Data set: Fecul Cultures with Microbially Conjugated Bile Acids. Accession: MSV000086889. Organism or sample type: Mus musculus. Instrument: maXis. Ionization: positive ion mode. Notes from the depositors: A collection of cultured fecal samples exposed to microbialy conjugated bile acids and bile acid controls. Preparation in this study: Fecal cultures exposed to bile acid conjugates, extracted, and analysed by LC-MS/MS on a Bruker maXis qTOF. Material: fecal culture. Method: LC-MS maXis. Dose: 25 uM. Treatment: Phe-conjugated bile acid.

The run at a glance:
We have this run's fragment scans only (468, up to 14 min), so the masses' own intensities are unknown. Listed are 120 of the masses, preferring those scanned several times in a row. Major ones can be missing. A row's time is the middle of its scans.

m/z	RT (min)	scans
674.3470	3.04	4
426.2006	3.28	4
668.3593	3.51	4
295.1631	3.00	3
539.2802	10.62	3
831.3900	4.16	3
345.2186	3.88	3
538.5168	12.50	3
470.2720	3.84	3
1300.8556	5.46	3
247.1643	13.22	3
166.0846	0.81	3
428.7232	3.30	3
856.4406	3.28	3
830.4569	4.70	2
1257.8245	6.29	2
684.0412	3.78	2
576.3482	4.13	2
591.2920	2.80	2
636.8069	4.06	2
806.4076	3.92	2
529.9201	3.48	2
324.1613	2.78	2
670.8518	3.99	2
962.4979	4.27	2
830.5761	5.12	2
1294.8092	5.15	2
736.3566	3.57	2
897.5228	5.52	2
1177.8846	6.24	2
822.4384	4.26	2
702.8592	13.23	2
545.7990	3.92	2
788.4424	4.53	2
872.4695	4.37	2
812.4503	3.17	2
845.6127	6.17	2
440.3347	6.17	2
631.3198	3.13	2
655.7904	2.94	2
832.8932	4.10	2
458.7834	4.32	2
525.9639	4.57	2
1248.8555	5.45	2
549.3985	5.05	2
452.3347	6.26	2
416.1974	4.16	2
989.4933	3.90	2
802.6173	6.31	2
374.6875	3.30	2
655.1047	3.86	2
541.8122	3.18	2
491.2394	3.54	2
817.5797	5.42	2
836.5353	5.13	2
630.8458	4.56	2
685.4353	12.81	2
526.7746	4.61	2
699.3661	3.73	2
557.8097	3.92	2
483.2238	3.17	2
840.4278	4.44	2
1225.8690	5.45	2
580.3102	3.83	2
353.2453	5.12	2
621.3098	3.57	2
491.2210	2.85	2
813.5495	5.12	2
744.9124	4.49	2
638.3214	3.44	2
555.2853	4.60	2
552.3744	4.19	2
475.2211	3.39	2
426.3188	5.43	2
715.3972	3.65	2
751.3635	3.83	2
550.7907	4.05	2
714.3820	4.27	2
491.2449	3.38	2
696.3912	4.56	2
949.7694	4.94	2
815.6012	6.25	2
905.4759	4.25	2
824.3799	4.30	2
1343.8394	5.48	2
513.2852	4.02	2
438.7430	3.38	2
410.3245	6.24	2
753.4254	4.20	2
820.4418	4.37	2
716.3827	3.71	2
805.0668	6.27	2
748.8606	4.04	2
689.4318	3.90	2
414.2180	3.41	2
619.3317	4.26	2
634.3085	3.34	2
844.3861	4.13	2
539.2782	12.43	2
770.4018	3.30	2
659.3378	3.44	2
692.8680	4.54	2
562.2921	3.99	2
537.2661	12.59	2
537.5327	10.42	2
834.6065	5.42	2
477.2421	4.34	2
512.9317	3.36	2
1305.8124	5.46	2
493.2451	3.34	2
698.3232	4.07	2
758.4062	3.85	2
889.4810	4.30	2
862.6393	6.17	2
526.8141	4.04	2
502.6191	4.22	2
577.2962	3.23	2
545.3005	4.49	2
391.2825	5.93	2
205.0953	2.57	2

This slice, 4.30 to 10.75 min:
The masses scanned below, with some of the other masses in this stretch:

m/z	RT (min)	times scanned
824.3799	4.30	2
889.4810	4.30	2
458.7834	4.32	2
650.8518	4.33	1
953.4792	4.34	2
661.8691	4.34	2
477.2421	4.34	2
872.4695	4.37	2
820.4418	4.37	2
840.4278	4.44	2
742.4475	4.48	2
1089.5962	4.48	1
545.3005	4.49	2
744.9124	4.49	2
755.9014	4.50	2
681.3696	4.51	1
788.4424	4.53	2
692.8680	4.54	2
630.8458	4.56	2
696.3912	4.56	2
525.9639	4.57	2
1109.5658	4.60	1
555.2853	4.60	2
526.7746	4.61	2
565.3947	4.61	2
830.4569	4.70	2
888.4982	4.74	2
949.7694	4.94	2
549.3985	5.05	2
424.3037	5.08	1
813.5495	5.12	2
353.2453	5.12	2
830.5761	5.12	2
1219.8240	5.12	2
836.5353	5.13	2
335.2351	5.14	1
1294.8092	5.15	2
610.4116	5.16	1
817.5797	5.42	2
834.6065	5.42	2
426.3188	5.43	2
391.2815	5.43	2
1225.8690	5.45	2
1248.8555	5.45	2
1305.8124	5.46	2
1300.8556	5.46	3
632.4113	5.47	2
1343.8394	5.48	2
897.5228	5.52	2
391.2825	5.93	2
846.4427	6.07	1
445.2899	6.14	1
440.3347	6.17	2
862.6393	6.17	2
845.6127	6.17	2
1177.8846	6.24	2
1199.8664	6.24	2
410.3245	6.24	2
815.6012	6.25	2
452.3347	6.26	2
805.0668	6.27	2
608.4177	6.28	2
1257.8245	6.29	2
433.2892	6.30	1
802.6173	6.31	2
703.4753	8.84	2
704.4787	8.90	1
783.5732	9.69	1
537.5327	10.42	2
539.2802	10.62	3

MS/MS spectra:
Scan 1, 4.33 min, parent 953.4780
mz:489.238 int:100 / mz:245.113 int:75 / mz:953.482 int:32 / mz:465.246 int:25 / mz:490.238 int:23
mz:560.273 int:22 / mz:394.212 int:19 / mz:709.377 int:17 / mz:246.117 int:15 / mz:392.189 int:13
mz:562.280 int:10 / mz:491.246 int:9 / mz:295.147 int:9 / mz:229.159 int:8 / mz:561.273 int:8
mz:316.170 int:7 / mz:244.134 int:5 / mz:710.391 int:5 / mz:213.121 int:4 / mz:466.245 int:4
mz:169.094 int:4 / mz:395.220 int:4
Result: Best ion formula, uncertain: C50H65N8O11+. Estimated probability 0.66.
Ranked candidates for C50H64N8O11 [M+H]+: 0.12 CC(NC(=O)C(NC(=O)C(Cc1ccccc1)NC(=O)C(N)Cc1ccccc1)C(C)C)C(=O)N1CCCC1C(=O)NC(Cc1ccccc1)C(=O)N1CCCC1C(=O)NC(CCC(=O)O)C(=O)O (in silico); 0.88 not listed

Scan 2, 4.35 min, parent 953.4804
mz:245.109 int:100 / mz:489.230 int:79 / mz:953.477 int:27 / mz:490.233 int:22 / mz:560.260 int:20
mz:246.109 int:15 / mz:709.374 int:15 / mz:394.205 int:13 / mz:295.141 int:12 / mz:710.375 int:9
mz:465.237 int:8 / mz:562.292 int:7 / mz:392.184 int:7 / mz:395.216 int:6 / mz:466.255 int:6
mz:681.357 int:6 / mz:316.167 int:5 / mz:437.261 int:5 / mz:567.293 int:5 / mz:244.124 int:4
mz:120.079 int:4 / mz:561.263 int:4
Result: Best ion formula, uncertain: C50H65N8O11+. Estimated probability 0.66.
Ranked candidates for C50H64N8O11 [M+H]+: 0.12 CC(NC(=O)C(NC(=O)C(Cc1ccccc1)NC(=O)C(N)Cc1ccccc1)C(C)C)C(=O)N1CCCC1C(=O)NC(Cc1ccccc1)C(=O)N1CCCC1C(=O)NC(CCC(=O)O)C(=O)O (in silico); 0.88 not listed
Peaks: m/z 953.477 precursor; m/z 244.124 C5H18N5O6+; m/z 120.079 C8H10N+

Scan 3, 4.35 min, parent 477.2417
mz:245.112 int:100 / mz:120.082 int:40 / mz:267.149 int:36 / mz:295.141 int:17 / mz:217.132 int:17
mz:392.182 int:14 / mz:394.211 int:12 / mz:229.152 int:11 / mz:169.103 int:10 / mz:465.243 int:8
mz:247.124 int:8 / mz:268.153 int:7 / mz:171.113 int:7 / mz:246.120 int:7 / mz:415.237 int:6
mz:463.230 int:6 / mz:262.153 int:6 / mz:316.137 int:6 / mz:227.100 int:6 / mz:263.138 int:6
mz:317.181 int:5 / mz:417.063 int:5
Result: Formula candidates: C22H41N2O5S2+ 0.09. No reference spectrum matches.

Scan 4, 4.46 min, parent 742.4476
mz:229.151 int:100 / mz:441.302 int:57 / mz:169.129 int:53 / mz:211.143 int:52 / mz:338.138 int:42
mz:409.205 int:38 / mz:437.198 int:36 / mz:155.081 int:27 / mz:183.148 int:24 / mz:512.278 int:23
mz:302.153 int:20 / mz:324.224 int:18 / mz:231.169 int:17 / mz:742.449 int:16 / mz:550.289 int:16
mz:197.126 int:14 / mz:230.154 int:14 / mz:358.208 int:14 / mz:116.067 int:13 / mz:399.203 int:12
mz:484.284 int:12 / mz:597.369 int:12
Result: Tentatively CCC(C)C(NC(=O)C(NC(=O)C1CCCN1C(=O)C(Cc1ccccc1)NC(=O)C1CCCN1C(=O)CN)C(C)CC)C(=O)NC(C(=O)O)C(C)C or a related isomer (C38H59N7O8, [M+H]+). Estimated probability 0.52. Class: Polypeptides. A better scan would help confirm this.
Ranked candidates for C38H59N7O8 [M+H]+: 0.34 CCC(C)C(NC(=O)C(NC(=O)C1CCCN1C(=O)C(Cc1ccccc1)NC(=O)C1CCCN1C(=O)CN)C(C)CC)C(=O)NC(C(=O)O)C(C)C; 0.10 CCC(C)C(NC(=O)C1CCCN1C(=O)C(Cc1ccccc1)NC(=O)C1CCCN1C(=O)CN)C(=O)NC(CC(C)C)C(=O)NC(C(=O)O)C(C)C; 0.56 not listed
Peaks: m/z 742.449 precursor; m/z 512.278 C22H38N7O7+; m/z 437.198 C20H29N4O7+; m/z 231.169 C11H23N2O3+; m/z 211.143 C11H19N2O2+; m/z 197.126 C10H17N2O2+; m/z 183.148 C10H19N2O+; m/z 155.081 C7H11N2O2+

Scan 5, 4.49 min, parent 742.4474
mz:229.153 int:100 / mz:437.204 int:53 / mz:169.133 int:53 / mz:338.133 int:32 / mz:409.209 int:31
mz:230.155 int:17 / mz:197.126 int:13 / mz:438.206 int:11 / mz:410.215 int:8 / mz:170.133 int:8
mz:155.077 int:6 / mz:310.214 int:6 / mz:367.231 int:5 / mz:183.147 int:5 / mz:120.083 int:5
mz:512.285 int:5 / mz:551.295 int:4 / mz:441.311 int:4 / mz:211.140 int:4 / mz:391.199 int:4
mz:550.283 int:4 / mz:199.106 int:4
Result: Best ion formula, uncertain: C38H60N7O8+. Estimated probability 0.63.
Peaks: m/z 512.285 C27H38N5O5+; m/z 310.214 C21H28NO+; m/z 229.153 C11H21N2O3+; m/z 211.140 C6H19N4O4+; m/z 197.126 C10H17N2O2+; m/z 183.147 C10H19N2O+; m/z 169.133 C9H17N2O+

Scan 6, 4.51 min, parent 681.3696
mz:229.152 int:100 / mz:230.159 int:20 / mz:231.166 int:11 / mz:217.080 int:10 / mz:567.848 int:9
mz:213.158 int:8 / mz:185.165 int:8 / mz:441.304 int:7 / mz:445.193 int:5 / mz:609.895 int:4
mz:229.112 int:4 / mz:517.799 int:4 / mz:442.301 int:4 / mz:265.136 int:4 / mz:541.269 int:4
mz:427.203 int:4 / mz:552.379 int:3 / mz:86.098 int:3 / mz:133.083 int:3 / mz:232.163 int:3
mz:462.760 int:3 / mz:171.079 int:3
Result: No confident formula. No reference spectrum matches.

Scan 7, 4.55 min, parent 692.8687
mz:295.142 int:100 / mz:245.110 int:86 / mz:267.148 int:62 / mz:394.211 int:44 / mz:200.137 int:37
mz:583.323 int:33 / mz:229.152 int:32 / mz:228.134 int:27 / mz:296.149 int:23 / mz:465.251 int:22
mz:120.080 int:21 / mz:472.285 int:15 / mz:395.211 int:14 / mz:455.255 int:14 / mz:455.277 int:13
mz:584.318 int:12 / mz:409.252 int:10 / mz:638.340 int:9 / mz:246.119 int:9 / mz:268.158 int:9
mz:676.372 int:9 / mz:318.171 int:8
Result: Low-mass fragments fit 120.080 C8H10N+. Commonly read as 120.080 (phenylalanine immonium), though other structures fit. No confident formula. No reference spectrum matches.

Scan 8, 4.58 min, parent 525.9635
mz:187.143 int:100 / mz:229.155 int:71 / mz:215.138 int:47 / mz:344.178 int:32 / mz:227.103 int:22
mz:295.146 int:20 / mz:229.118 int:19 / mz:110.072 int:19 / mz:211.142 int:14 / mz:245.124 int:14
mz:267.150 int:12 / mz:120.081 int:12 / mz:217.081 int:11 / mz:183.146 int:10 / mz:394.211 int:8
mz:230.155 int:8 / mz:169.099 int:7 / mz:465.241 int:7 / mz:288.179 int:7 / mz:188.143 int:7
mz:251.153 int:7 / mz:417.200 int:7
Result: Low-mass fragments fit 120.081 C8H10N+. No confident formula. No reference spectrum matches.

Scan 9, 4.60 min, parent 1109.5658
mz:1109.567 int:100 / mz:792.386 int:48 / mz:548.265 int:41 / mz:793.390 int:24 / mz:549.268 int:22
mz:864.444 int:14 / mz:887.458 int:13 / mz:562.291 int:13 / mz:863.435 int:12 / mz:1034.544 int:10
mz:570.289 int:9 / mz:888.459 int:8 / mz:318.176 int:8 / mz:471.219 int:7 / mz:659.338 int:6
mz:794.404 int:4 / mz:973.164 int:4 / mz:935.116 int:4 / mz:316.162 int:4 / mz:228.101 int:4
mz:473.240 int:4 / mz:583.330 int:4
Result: Best ion formula, uncertain: C57H77N10O13+. Estimated probability 0.69.
Ranked candidates for C57H76N10O13 [M+H]+: 0.14 CC(NC(=O)C(NC(=O)C(N)Cc1ccccc1)C(C)C)C(=O)N1CCCC1C(=O)NC(Cc1ccccc1)C(=O)N1CCCC1C(=O)NC(CCC(=O)O)C(=O)NC(C(=O)NC(Cc1ccccc1)C(=O)NCC(=O)O)C(C)C; 0.86 not listed

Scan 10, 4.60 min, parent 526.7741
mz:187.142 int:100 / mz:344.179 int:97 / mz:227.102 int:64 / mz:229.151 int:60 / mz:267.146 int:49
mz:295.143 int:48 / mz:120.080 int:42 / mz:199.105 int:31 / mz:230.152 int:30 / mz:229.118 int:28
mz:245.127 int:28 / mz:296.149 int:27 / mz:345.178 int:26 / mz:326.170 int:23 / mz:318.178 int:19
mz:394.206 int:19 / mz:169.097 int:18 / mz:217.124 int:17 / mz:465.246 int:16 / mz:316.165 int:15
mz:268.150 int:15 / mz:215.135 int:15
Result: Low-mass fragments fit 120.080 C8H10N+. Commonly read as 120.080 (phenylalanine immonium), though other structures fit. No confident formula. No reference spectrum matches.

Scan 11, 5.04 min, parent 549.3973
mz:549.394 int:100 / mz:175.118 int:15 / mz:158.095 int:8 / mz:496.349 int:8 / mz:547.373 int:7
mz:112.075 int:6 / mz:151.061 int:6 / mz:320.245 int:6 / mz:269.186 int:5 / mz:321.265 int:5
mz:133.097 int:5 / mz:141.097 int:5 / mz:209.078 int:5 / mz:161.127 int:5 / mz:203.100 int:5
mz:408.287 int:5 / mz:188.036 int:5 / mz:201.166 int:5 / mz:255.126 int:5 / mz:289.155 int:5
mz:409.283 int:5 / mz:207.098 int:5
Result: Likely Arg-UDCA, CC(CCC(=O)NC(CCCNC(=N)N)C(=O)O)C1CCC2C3C(O)CC4CC(O)CCC4(C)C3CCC12C or a close isomer (C30H52N4O5, [M+H]+). Estimated probability 0.78. Class: Steroids and steroid derivatives. A better scan would help confirm this.
Ranked candidates for C30H52N4O5 [M+H]+: 0.14 Arg-UDCA, CC(CCC(=O)NC(CCCNC(=N)N)C(=O)O)C1CCC2C3C(O)CC4CC(O)CCC4(C)C3CCC12C; 0.06 Arg-DCA, CC(CCC(=O)NC(CCCNC(=N)N)C(=O)O)C1CCC2C3CCC4CC(O)CCC4(C)C3CC(O)C12C; 0.80 not listed
Peaks: m/z 549.394 precursor; m/z 496.349 C30H46N3O3+ (2 H2O + NH3 lost); m/z 408.287 C27H38NO2+; m/z 321.265 C18H33N4O+; m/z 203.100 C8H15N2O4+; m/z 175.118 C6H15N4O2+; m/z 161.127 C7H17N2O2+; m/z 158.095 C11H12N+; m/z 151.061 C6H7N4O+; m/z 133.097 C5H13N2O2+; m/z 112.075 C6H10NO+

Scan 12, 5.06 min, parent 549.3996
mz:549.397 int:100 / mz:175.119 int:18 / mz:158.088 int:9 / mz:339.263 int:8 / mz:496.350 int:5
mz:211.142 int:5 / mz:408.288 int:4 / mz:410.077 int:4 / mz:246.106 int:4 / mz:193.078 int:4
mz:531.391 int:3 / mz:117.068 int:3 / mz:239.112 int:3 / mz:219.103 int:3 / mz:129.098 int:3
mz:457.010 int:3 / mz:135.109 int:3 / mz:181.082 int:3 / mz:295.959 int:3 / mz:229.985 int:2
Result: Tentatively Arg-UDCA, CC(CCC(=O)NC(CCCNC(=N)N)C(=O)O)C1CCC2C3C(O)CC4CC(O)CCC4(C)C3CCC12C or a related isomer (C30H52N4O5, [M+H]+). Estimated probability 0.69.
Ranked candidates for C30H52N4O5 [M+H]+: 0.20 Arg-UDCA, CC(CCC(=O)NC(CCCNC(=N)N)C(=O)O)C1CCC2C3C(O)CC4CC(O)CCC4(C)C3CCC12C; 0.06 Arg-DCA, CC(CCC(=O)NC(CCCNC(=N)N)C(=O)O)C1CCC2C3CCC4CC(O)CCC4(C)C3CC(O)C12C; 0.74 not listed
Peaks: m/z 549.397 precursor; m/z 531.391 C30H51N4O4+ (H2O lost); m/z 496.350 C30H46N3O3+ (2 H2O + NH3 lost); m/z 408.288 C27H38NO2+; m/z 246.106 C9H16N3O5+; m/z 239.112 C10H15N4O3+; m/z 211.142 C11H19N2O2+; m/z 181.082 C5H13N2O5+; m/z 117.068 C9H9+

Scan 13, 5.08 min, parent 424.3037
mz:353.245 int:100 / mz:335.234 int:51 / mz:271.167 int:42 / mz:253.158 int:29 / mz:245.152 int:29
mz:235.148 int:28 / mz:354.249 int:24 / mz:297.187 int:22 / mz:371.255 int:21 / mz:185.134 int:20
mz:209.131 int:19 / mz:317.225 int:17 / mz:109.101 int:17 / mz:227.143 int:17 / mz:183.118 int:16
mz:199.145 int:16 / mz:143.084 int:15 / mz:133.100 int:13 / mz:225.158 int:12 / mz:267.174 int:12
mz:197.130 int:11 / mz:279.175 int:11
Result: [M+NH4]+ of C24H38O5; best candidate, uncertain: 7-Ketodeoxycholic acid, CC(CCC(=O)O)C1CCC2C3C(=O)CC4CC(O)CCC4(C)C3CC(O)C12C. Estimated probability 0.63. Class: Steroids and steroid derivatives.
Ranked candidates for C24H38O5 [M+NH4]+: 0.63 7-Ketodeoxycholic acid, CC(CCC(=O)O)C1CCC2C3C(=O)CC4CC(O)CCC4(C)C3CC(O)C12C; 0.37 not listed
Peaks: m/z 371.255 C24H35O3+ (2 H2O + NH3 lost); m/z 353.245 C24H33O2+; m/z 335.234 C24H31O+; m/z 227.143 C16H19O+; m/z 209.131 C16H17+; m/z 199.145 C15H19+; m/z 197.130 C15H17+; m/z 143.084 C11H11+; m/z 133.100 C10H13+; m/z 109.101 C8H13+

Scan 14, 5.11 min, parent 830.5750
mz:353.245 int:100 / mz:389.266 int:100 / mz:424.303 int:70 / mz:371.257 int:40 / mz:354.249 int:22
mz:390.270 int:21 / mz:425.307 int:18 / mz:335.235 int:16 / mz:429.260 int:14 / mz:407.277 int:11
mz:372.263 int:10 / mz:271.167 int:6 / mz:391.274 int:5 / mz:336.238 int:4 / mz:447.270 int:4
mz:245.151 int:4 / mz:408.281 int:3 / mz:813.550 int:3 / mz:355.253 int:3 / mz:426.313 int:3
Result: Appears at about the same time as scan 13, and the two masses fit one molecule, C24H38O5, as [M+NH4]+ there and [2M+NH4]+ here. From this scan alone: [2M+NH4]+ of C24H38O5; best candidate, uncertain: 3-alpha-7-beta-12-keto, CC(CCC(=O)O)C1CCC2C3C(O)CC4CC(O)CCC4(C)C3CC(=O)C12C. This ion alone may not settle the call. Estimated probability 0.59.
Peaks: m/z 429.260 C26H37O5+; m/z 424.303 C24H42NO5+; m/z 407.277 C24H39O5+; m/z 389.266 C24H37O4+; m/z 371.257 C24H35O3+; m/z 353.245 C24H33O2+; m/z 335.235 C24H31O+; m/z 271.167 C18H23O2+

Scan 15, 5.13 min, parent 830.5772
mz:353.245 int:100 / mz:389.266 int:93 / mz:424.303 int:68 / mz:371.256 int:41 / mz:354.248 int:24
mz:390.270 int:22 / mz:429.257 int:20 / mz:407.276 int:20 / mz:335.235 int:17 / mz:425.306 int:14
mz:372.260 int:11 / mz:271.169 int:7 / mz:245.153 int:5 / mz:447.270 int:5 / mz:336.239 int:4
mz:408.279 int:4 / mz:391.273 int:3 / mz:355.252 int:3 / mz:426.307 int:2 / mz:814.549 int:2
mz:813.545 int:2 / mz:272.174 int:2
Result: Appears at about the same time as scan 13, and the two masses fit one molecule, C24H38O5, as [M+NH4]+ there and [2M+NH4]+ here. From this scan alone: [2M+NH4]+ of C24H38O5; best candidate, uncertain: 3-alpha-7-beta-12-keto, CC(CCC(=O)O)C1CCC2C3C(O)CC4CC(O)CCC4(C)C3CC(=O)C12C. This ion alone may not settle the call. Estimated probability 0.56.
Peaks: m/z 447.270 C26H39O6+; m/z 424.303 C24H42NO5+; m/z 407.276 C24H39O5+; m/z 389.266 C24H37O4+; m/z 371.256 C24H35O3+; m/z 353.245 C24H33O2+; m/z 335.235 C24H31O+; m/z 271.169 C18H23O2+; m/z 245.153 C16H21O2+

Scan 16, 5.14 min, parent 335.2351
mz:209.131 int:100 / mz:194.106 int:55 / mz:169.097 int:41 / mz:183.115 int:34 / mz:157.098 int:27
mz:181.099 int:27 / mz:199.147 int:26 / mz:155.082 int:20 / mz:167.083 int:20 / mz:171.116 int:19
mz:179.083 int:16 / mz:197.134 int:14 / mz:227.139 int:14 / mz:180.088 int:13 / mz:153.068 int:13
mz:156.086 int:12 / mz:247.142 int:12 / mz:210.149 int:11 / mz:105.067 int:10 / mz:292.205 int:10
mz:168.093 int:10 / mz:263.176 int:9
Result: Best ion formula, uncertain: C24H31O+. May be an in-source fragment. Estimated probability 0.66.
Peaks: m/z 263.176 C20H23+ (C4H8O lost); m/z 209.131 C16H17+; m/z 199.147 C15H19+; m/z 183.115 C14H15+; m/z 181.099 C14H13+; m/z 179.083 C14H11+; m/z 171.116 C13H15+; m/z 167.083 C13H11+; m/z 157.098 C12H13+; m/z 153.068 C12H9+

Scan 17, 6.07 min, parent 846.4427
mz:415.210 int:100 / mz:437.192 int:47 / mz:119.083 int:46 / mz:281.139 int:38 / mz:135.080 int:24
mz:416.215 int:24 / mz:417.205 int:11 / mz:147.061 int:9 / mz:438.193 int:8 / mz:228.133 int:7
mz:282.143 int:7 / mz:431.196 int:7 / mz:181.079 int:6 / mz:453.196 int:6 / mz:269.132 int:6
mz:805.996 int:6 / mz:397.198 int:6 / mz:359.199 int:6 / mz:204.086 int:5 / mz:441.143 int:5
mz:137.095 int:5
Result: Best ion formula, uncertain: C48H64NO12+. This ion alone may not settle the call. Estimated probability 0.73.
Peaks: m/z 441.143 C31H21O3+; m/z 438.193 C18H32NO11+; m/z 437.192 C26H29O6+; m/z 431.196 C31H27O2+; m/z 415.210 C24H31O6+; m/z 397.198 C24H29O5+; m/z 359.199 C25H27O2+; m/z 269.132 C21H17+; m/z 204.086 C8H14NO5+; m/z 137.095 C9H13O+; m/z 135.080 C9H11O+

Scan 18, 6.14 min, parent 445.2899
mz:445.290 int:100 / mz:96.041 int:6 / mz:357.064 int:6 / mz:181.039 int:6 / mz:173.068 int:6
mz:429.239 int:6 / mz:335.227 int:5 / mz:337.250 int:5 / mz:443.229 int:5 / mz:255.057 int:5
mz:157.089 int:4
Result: The ion is C25H42NaO5+. This ion alone may not settle the call.

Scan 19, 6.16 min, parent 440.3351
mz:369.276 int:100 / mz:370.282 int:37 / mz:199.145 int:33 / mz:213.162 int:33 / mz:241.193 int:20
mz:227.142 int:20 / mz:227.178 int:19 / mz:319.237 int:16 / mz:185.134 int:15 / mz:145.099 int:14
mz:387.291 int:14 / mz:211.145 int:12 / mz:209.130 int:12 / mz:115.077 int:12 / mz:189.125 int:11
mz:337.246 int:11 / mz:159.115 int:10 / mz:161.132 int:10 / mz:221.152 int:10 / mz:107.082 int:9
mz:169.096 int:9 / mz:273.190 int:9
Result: Likely Cholic Acid, Methyl Ester, COC(=O)CCC(C)C1CCC2C3C(O)CC4CC(O)CCC4(C)C3CC(O)C12C or a close isomer (C25H42O5, [M+NH4]+). Estimated probability 0.84.
Ranked candidates for C25H42O5 [M+NH4]+: 0.09 Cholic Acid, Methyl Ester, COC(=O)CCC(C)C1CCC2C3C(O)CC4CC(O)CCC4(C)C3CC(O)C12C; 0.06 COC(=O)CCC(C)C1CC(O)C2C3C(O)CC4CC(O)CCC4(C)C3CCC12C; 0.85 not listed
Peaks: m/z 369.276 C25H37O2+; m/z 241.193 C18H25+; m/z 227.178 C17H23+; m/z 227.142 C16H19O+; m/z 221.152 C14H21O2+; m/z 213.162 C16H21+; m/z 211.145 C16H19+; m/z 209.130 C16H17+; m/z 199.145 C15H19+; m/z 189.125 C13H17O+; m/z 161.132 C12H17+; m/z 159.115 C12H15+; m/z 145.099 C11H13+

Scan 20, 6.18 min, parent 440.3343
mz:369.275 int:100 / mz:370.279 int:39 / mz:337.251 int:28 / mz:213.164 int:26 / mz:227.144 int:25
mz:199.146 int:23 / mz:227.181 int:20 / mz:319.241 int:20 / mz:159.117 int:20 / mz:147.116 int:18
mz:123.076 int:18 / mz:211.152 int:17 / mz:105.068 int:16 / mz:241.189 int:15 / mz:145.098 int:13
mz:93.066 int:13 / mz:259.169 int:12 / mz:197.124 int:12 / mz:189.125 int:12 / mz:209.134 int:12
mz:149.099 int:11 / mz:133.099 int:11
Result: The ion is C25H46NO5+. A better scan would help confirm this.

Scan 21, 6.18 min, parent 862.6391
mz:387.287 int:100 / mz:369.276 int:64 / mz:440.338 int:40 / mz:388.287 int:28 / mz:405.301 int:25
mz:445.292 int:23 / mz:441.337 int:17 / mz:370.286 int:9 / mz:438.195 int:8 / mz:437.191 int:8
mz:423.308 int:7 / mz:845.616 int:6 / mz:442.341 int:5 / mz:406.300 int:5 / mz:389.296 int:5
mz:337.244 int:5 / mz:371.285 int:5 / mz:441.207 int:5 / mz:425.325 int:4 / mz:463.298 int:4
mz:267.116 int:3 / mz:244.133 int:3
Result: Appears at about the same time as scan 19, and together they fit one molecule, C25H42O5, as [M+NH4]+ there and [2M+NH4]+ here. So this ion is probably C50H88NO10+.
Peaks: m/z 445.292 C27H41O5+; m/z 440.338 C25H46NO5+; m/z 437.191 C26H29O6+; m/z 425.325 C25H45O5+; m/z 423.308 C25H43O5+; m/z 387.287 C25H39O3+; m/z 369.276 C25H37O2+

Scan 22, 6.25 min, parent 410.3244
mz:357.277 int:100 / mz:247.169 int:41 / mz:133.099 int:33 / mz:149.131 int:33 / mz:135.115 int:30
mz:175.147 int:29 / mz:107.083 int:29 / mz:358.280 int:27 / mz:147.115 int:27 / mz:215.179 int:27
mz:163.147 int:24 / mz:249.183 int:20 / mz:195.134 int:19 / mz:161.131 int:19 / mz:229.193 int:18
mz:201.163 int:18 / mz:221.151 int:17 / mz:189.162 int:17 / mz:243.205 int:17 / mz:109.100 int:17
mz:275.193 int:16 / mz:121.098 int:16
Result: C24H44NO4+; most likely C24H40O4 as [M+NH4]+. No structure assigned. Estimated probability 0.91. Class: Steroids and steroid derivatives.
Ranked candidates for C24H40O4 [M+NH4]+: 0.19 Hyodeoxycholic acid, CC(CCC(=O)O)C1CCC2C3CC(O)C4CC(O)CCC4(C)C3CCC12C; 0.07 1beta,3alpha-Dihydroxy-5beta-cholan-24-oic Acid, CC(CCC(=O)O)C1CCC2C3CCC4CC(O)CC(O)C4(C)C3CCC12C; 0.06 CC(CCC(=O)O)C1CCC2C3CCC4CC(O)CCC4(C)C3C(O)CC12C; 0.06 ChenoDeoxyCholic acid, CC(CCC(=O)O)C1CCC2C3C(O)CC4CC(O)CCC4(C)C3CCC12C; 0.62 not listed
Peaks: m/z 357.277 C24H37O2+ (2 H2O + NH3 lost); m/z 249.183 C16H25O2+; m/z 221.151 C14H21O2+; m/z 215.179 C16H23+; m/z 201.163 C15H21+; m/z 189.162 C14H21+; m/z 175.147 C13H19+; m/z 163.147 C12H19+; m/z 161.131 C12H17+; m/z 149.131 C11H17+; m/z 147.115 C11H15+; m/z 135.115 C10H15+; m/z 133.099 C10H13+; m/z 109.100 C8H13+; m/z 107.083 C8H11+

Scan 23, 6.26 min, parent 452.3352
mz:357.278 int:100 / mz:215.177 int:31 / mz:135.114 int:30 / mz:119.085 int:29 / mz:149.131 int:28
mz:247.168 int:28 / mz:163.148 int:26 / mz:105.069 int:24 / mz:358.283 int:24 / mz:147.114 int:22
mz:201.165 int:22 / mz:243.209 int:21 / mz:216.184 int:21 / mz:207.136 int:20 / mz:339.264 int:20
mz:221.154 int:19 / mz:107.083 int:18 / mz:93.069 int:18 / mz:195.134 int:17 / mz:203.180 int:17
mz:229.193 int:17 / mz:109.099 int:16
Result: C26H46NO5+; most likely C26H42O5 as [M+NH4]+. No structure assigned. Estimated probability 0.88.
Ranked candidates for C26H42O5 [M+NH4]+: 0.11 CC(=O)OC1CC2CC(O)CCC2(C)C2CCC3(C)C(C(C)CCC(=O)O)CCC3C12; 0.10 CC(=O)OC1CCC2(C)C(CCC3C2CC(O)C2(C)C(C(C)CCC(=O)O)CCC32)C1; 0.09 CC(=O)OC1CCC2(C)C(C1)CC(O)C1C2CCC2(C)C(C(C)CCC(=O)O)CCC12; 0.05 CC(=O)OC1CC2C(CCC3CC(O)CCC32C)C2CCC(C(C)CCC(=O)O)C12C; 0.65 not listed
Peaks: m/z 357.278 C24H37O2+; m/z 339.264 C24H35O+; m/z 247.168 C16H23O2+; m/z 243.209 C18H27+; m/z 229.193 C17H25+; m/z 221.154 C14H21O2+; m/z 215.177 C16H23+; m/z 207.136 C13H19O2+; m/z 203.180 C15H23+; m/z 163.148 C12H19+; m/z 149.131 C11H17+; m/z 119.085 C9H11+; m/z 109.099 C8H13+; m/z 107.083 C8H11+; m/z 105.069 C8H9+; m/z 93.069 C7H9+

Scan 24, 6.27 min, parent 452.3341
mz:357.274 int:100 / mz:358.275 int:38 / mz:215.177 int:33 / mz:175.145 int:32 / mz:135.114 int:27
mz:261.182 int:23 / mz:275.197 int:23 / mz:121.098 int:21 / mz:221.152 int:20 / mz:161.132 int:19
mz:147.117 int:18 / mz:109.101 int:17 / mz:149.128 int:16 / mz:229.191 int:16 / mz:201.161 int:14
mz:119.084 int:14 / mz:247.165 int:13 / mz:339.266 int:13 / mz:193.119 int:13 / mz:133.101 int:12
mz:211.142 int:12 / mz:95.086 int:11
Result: C26H46NO5+; most likely C26H42O5 as [M+NH4]+. No structure assigned. A better scan would help confirm this. Estimated probability 0.91.
Ranked candidates for C26H42O5 [M+NH4]+: 0.24 CC(=O)OC1CCC2(C)C(CCC3C2CC(O)C2(C)C(C(C)CCC(=O)O)CCC32)C1; 0.10 CC(=O)OC1CC2C(CCC3CC(O)CCC32C)C2CCC(C(C)CCC(=O)O)C12C; 0.03 CC(=O)OC1CCC2(C)C3CCC4(C)C(C(C)CCC(=O)O)CCC4C3CCC2(O)C1; 0.03 CC(=O)OC1CC2CC(O)CCC2(C)C2CCC3(C)C(C(C)CCC(=O)O)CCC3C12; 0.03 CC(=O)OC1CCC2(C)C(C1)CC(O)C1C2CCC2(C)C(C(C)CCC(=O)O)CCC12; 0.57 not listed
Peaks: m/z 357.274 C24H37O2+; m/z 339.266 C24H35O+; m/z 275.197 C18H27O2+; m/z 261.182 C17H25O2+; m/z 247.165 C16H23O2+; m/z 229.191 C17H25+; m/z 221.152 C14H21O2+; m/z 215.177 C16H23+; m/z 201.161 C15H21+; m/z 175.145 C13H19+; m/z 161.132 C12H17+; m/z 135.114 C10H15+; m/z 133.101 C10H13+; m/z 119.084 C9H11+; m/z 109.101 C8H13+; m/z 95.086 C7H11+

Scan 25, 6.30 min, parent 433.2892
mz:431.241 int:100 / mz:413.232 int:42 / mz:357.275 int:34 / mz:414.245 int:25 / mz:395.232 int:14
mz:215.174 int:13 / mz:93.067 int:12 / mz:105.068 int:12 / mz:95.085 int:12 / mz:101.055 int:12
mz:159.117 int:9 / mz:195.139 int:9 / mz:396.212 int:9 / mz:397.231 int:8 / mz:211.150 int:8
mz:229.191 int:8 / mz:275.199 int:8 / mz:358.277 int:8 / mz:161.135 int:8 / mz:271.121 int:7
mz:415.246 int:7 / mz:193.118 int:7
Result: Best ion formula, uncertain: C24H42NaO5+. This ion alone may not settle the call. Some main peaks are unassigned, so the spectrum may be mixed.

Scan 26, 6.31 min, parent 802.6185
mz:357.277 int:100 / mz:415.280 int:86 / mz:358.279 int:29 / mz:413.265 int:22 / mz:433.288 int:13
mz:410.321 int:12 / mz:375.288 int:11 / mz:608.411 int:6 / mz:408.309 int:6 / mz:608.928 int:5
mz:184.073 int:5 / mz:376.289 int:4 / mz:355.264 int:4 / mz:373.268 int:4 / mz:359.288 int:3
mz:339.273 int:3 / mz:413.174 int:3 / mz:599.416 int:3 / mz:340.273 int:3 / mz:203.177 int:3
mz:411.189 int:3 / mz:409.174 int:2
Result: Comes out with scan 22, and the two masses fit one molecule, C24H40O4, as [M+NH4]+ there and [2M+NH4]+ here. So this ion is probably C48H84NO8+.
Peaks: m/z 608.411 C34H58NO8+; m/z 415.280 C26H39O4+; m/z 413.265 C26H37O4+; m/z 410.321 C24H44NO4+; m/z 408.309 C24H42NO4+; m/z 375.288 C24H39O3+; m/z 357.277 C24H37O2+

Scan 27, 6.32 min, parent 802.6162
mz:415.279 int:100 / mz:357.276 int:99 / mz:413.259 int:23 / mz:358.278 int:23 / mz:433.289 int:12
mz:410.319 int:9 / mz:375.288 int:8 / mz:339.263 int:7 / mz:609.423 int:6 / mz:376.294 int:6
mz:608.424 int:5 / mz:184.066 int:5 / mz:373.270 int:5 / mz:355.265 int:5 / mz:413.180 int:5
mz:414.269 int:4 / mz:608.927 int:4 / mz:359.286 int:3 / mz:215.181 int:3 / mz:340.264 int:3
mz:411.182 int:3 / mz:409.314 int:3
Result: Appears at about the same time as scan 22, and the two masses fit one molecule, C24H40O4, as [M+NH4]+ there and [2M+NH4]+ here. So this ion is probably C48H84NO8+.
Peaks: m/z 415.279 C26H39O4+; m/z 375.288 C24H39O3+; m/z 373.270 C24H37O3+; m/z 357.276 C24H37O2+; m/z 339.263 C24H35O+

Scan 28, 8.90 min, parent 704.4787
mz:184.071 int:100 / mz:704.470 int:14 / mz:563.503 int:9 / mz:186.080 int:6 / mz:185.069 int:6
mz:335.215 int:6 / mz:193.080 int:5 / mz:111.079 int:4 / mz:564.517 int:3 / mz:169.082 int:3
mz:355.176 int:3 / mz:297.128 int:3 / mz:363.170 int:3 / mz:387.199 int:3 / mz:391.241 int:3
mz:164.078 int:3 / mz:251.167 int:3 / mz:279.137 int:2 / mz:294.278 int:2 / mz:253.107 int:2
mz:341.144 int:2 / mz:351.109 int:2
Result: Tentatively the lipid PS 31:0 (C37H72NO10P, [M+H-H2O]+). Estimated probability 0.56.
Peaks: m/z 563.503 C36H67O4+; m/z 184.071 C5H15NO4P+

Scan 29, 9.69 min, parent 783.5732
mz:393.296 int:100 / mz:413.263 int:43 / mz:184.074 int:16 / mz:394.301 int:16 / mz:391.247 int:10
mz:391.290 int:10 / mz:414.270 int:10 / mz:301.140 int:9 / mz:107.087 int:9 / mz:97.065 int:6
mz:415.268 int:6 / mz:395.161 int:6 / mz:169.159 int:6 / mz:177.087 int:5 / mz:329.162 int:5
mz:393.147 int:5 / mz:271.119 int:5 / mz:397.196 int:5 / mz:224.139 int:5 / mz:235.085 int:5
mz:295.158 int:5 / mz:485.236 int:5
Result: Low-mass fragments fit 169.159 C11H21O+, 97.065 C6H9O+. No confident formula. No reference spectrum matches.

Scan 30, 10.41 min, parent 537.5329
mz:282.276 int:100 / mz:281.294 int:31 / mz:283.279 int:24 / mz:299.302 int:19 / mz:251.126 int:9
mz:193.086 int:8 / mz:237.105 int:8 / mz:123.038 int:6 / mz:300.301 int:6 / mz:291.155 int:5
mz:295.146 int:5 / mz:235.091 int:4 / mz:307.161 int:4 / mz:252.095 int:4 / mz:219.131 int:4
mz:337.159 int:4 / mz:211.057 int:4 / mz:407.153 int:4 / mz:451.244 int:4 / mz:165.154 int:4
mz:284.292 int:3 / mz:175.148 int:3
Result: C34H69N2O2+; most likely C34H68N2O2 as [M+H]+. No structure assigned. A better scan would help confirm this. Estimated probability 0.71.
Ranked candidates for C34H68N2O2 [M+H]+: 0.25 N-[2-(hexadecanoylamino)ethyl]hexadecanamide, CCCCCCCCCCCCCCCC(=O)NCCNC(=O)CCCCCCCCCCCCCCC; 0.03 2-hexyl-N-[2-(2-hexyldecanoylamino)ethyl]decanamide, CCCCCCCCC(CCCCCC)C(=O)NCCNC(=O)C(CCCCCC)CCCCCCCC; 0.72 not listed
Peaks: m/z 299.302 C18H39N2O+; m/z 282.276 C18H36NO+; m/z 281.294 C18H37N2+

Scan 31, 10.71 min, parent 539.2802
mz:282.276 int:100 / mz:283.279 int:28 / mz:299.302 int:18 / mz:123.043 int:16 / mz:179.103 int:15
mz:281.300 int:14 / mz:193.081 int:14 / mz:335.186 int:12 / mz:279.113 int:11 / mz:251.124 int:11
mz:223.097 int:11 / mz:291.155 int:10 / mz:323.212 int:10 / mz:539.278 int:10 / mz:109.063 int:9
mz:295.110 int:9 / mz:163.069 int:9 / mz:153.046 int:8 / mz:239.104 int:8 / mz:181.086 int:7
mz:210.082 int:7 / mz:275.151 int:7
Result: No confident formula. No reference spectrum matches.

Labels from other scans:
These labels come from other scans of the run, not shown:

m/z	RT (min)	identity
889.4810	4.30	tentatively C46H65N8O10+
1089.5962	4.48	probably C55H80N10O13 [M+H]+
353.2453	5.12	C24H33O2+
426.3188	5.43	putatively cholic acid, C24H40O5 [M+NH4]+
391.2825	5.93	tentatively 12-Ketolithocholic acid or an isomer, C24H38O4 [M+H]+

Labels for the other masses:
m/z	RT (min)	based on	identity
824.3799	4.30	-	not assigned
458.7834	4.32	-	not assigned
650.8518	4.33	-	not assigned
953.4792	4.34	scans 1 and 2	tentatively C50H65N8O11+
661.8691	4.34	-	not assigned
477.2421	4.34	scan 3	not assigned
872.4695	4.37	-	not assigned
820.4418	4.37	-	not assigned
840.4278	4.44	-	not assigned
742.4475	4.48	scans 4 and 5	tentatively CCC(C)C(NC(=O)C(NC(=O)C1CCCN1C(=O)C(Cc1ccccc1)NC(=O)C1CCCN1C(=O)CN)C(C)CC)C(=O)NC(C(=O)O)C(C)C or an isomer, C38H59N7O8 [M+H]+
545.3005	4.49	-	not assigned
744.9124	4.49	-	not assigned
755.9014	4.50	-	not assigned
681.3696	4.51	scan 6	not assigned
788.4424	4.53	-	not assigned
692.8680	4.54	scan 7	not assigned
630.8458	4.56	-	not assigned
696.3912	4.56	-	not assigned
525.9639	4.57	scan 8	not assigned
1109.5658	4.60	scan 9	tentatively C57H77N10O13+
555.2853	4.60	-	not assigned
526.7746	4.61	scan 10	not assigned
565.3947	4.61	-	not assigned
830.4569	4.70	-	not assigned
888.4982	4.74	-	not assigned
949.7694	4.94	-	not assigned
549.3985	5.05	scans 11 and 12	likely Arg-UDCA or an isomer, C30H52N4O5 [M+H]+
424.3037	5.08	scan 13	tentatively 7-Ketodeoxycholic acid, C24H38O5 [M+NH4]+
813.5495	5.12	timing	probably [2M+H]+ of the molecule that gives 424.3037 (tentatively 7-Ketodeoxycholic acid)
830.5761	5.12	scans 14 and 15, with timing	tentatively 3-alpha-7-beta-12-keto, C24H38O5 [2M+NH4]+, though it may just be [2M+NH4]+ of the molecule that gives 424.3037 (tentatively 7-Ketodeoxycholic acid)
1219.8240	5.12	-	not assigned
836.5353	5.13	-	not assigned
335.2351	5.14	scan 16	tentatively C24H31O+
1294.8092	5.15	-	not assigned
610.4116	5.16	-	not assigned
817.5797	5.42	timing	probably [2M+H]+ of the molecule that gives 426.3188 (putatively cholic acid)
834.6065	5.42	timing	probably [2M+NH4]+ of the molecule that gives 426.3188 (putatively cholic acid)
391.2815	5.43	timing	probably [M+H-H2O]+ of the molecule that gives 426.3188 (putatively cholic acid)
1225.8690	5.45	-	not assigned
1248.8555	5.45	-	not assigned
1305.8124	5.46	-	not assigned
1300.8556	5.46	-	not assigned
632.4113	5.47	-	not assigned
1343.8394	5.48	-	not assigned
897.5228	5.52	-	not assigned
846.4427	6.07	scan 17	tentatively C48H64NO12+
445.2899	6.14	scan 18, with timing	probably [M+Na]+ of the molecule that gives 440.3347 (likely Cholic Acid, Methyl Ester or an isomer)
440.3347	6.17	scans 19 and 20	likely Cholic Acid, Methyl Ester or an isomer, C25H42O5 [M+NH4]+
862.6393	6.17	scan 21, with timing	probably [2M+NH4]+ of the molecule that gives 440.3347 (likely Cholic Acid, Methyl Ester or an isomer)
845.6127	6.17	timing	probably [2M+H]+ of the molecule that gives 440.3347 (likely Cholic Acid, Methyl Ester or an isomer)
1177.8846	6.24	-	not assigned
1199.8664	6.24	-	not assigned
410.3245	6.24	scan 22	probably C24H40O4 [M+NH4]+
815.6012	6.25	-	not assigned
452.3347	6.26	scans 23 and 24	probably C26H42O5 [M+NH4]+
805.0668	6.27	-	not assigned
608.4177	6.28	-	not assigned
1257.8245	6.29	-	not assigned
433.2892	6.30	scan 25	tentatively C24H42NaO5+ (the spectrum may be mixed)
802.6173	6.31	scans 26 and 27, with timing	probably [2M+NH4]+ of the molecule that gives 410.3245 (C24H40O4)
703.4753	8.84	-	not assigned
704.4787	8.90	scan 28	tentatively PS 31:0, C37H72NO10P [M+H-H2O]+
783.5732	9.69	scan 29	not assigned
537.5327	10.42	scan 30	probably C34H68N2O2 [M+H]+
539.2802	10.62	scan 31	not assigned

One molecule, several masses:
- At 5.08 min, 2 masses probably come from one molecule, tentatively 7-Ketodeoxycholic acid (C24H38O5): 424.3037 [M+NH4]+ and 813.5495 [2M+H]+.
- At 5.43 min, 4 masses probably come from one molecule, putatively cholic acid (C24H40O5): 426.3188 [M+NH4]+, 391.2815 [M+H-H2O]+, 817.5797 [2M+H]+ and 834.6065 [2M+NH4]+.
- At 6.17 min, 4 masses probably come from one molecule, likely Cholic Acid, Methyl Ester or an isomer (C25H42O5): 440.3347 [M+NH4]+, 445.2899 [M+Na]+, 845.6127 [2M+H]+ and 862.6393 [2M+NH4]+.
- At 6.24 min, 2 masses probably come from one molecule, C24H40O4: 410.3245 [M+NH4]+ and 802.6173 [2M+NH4]+.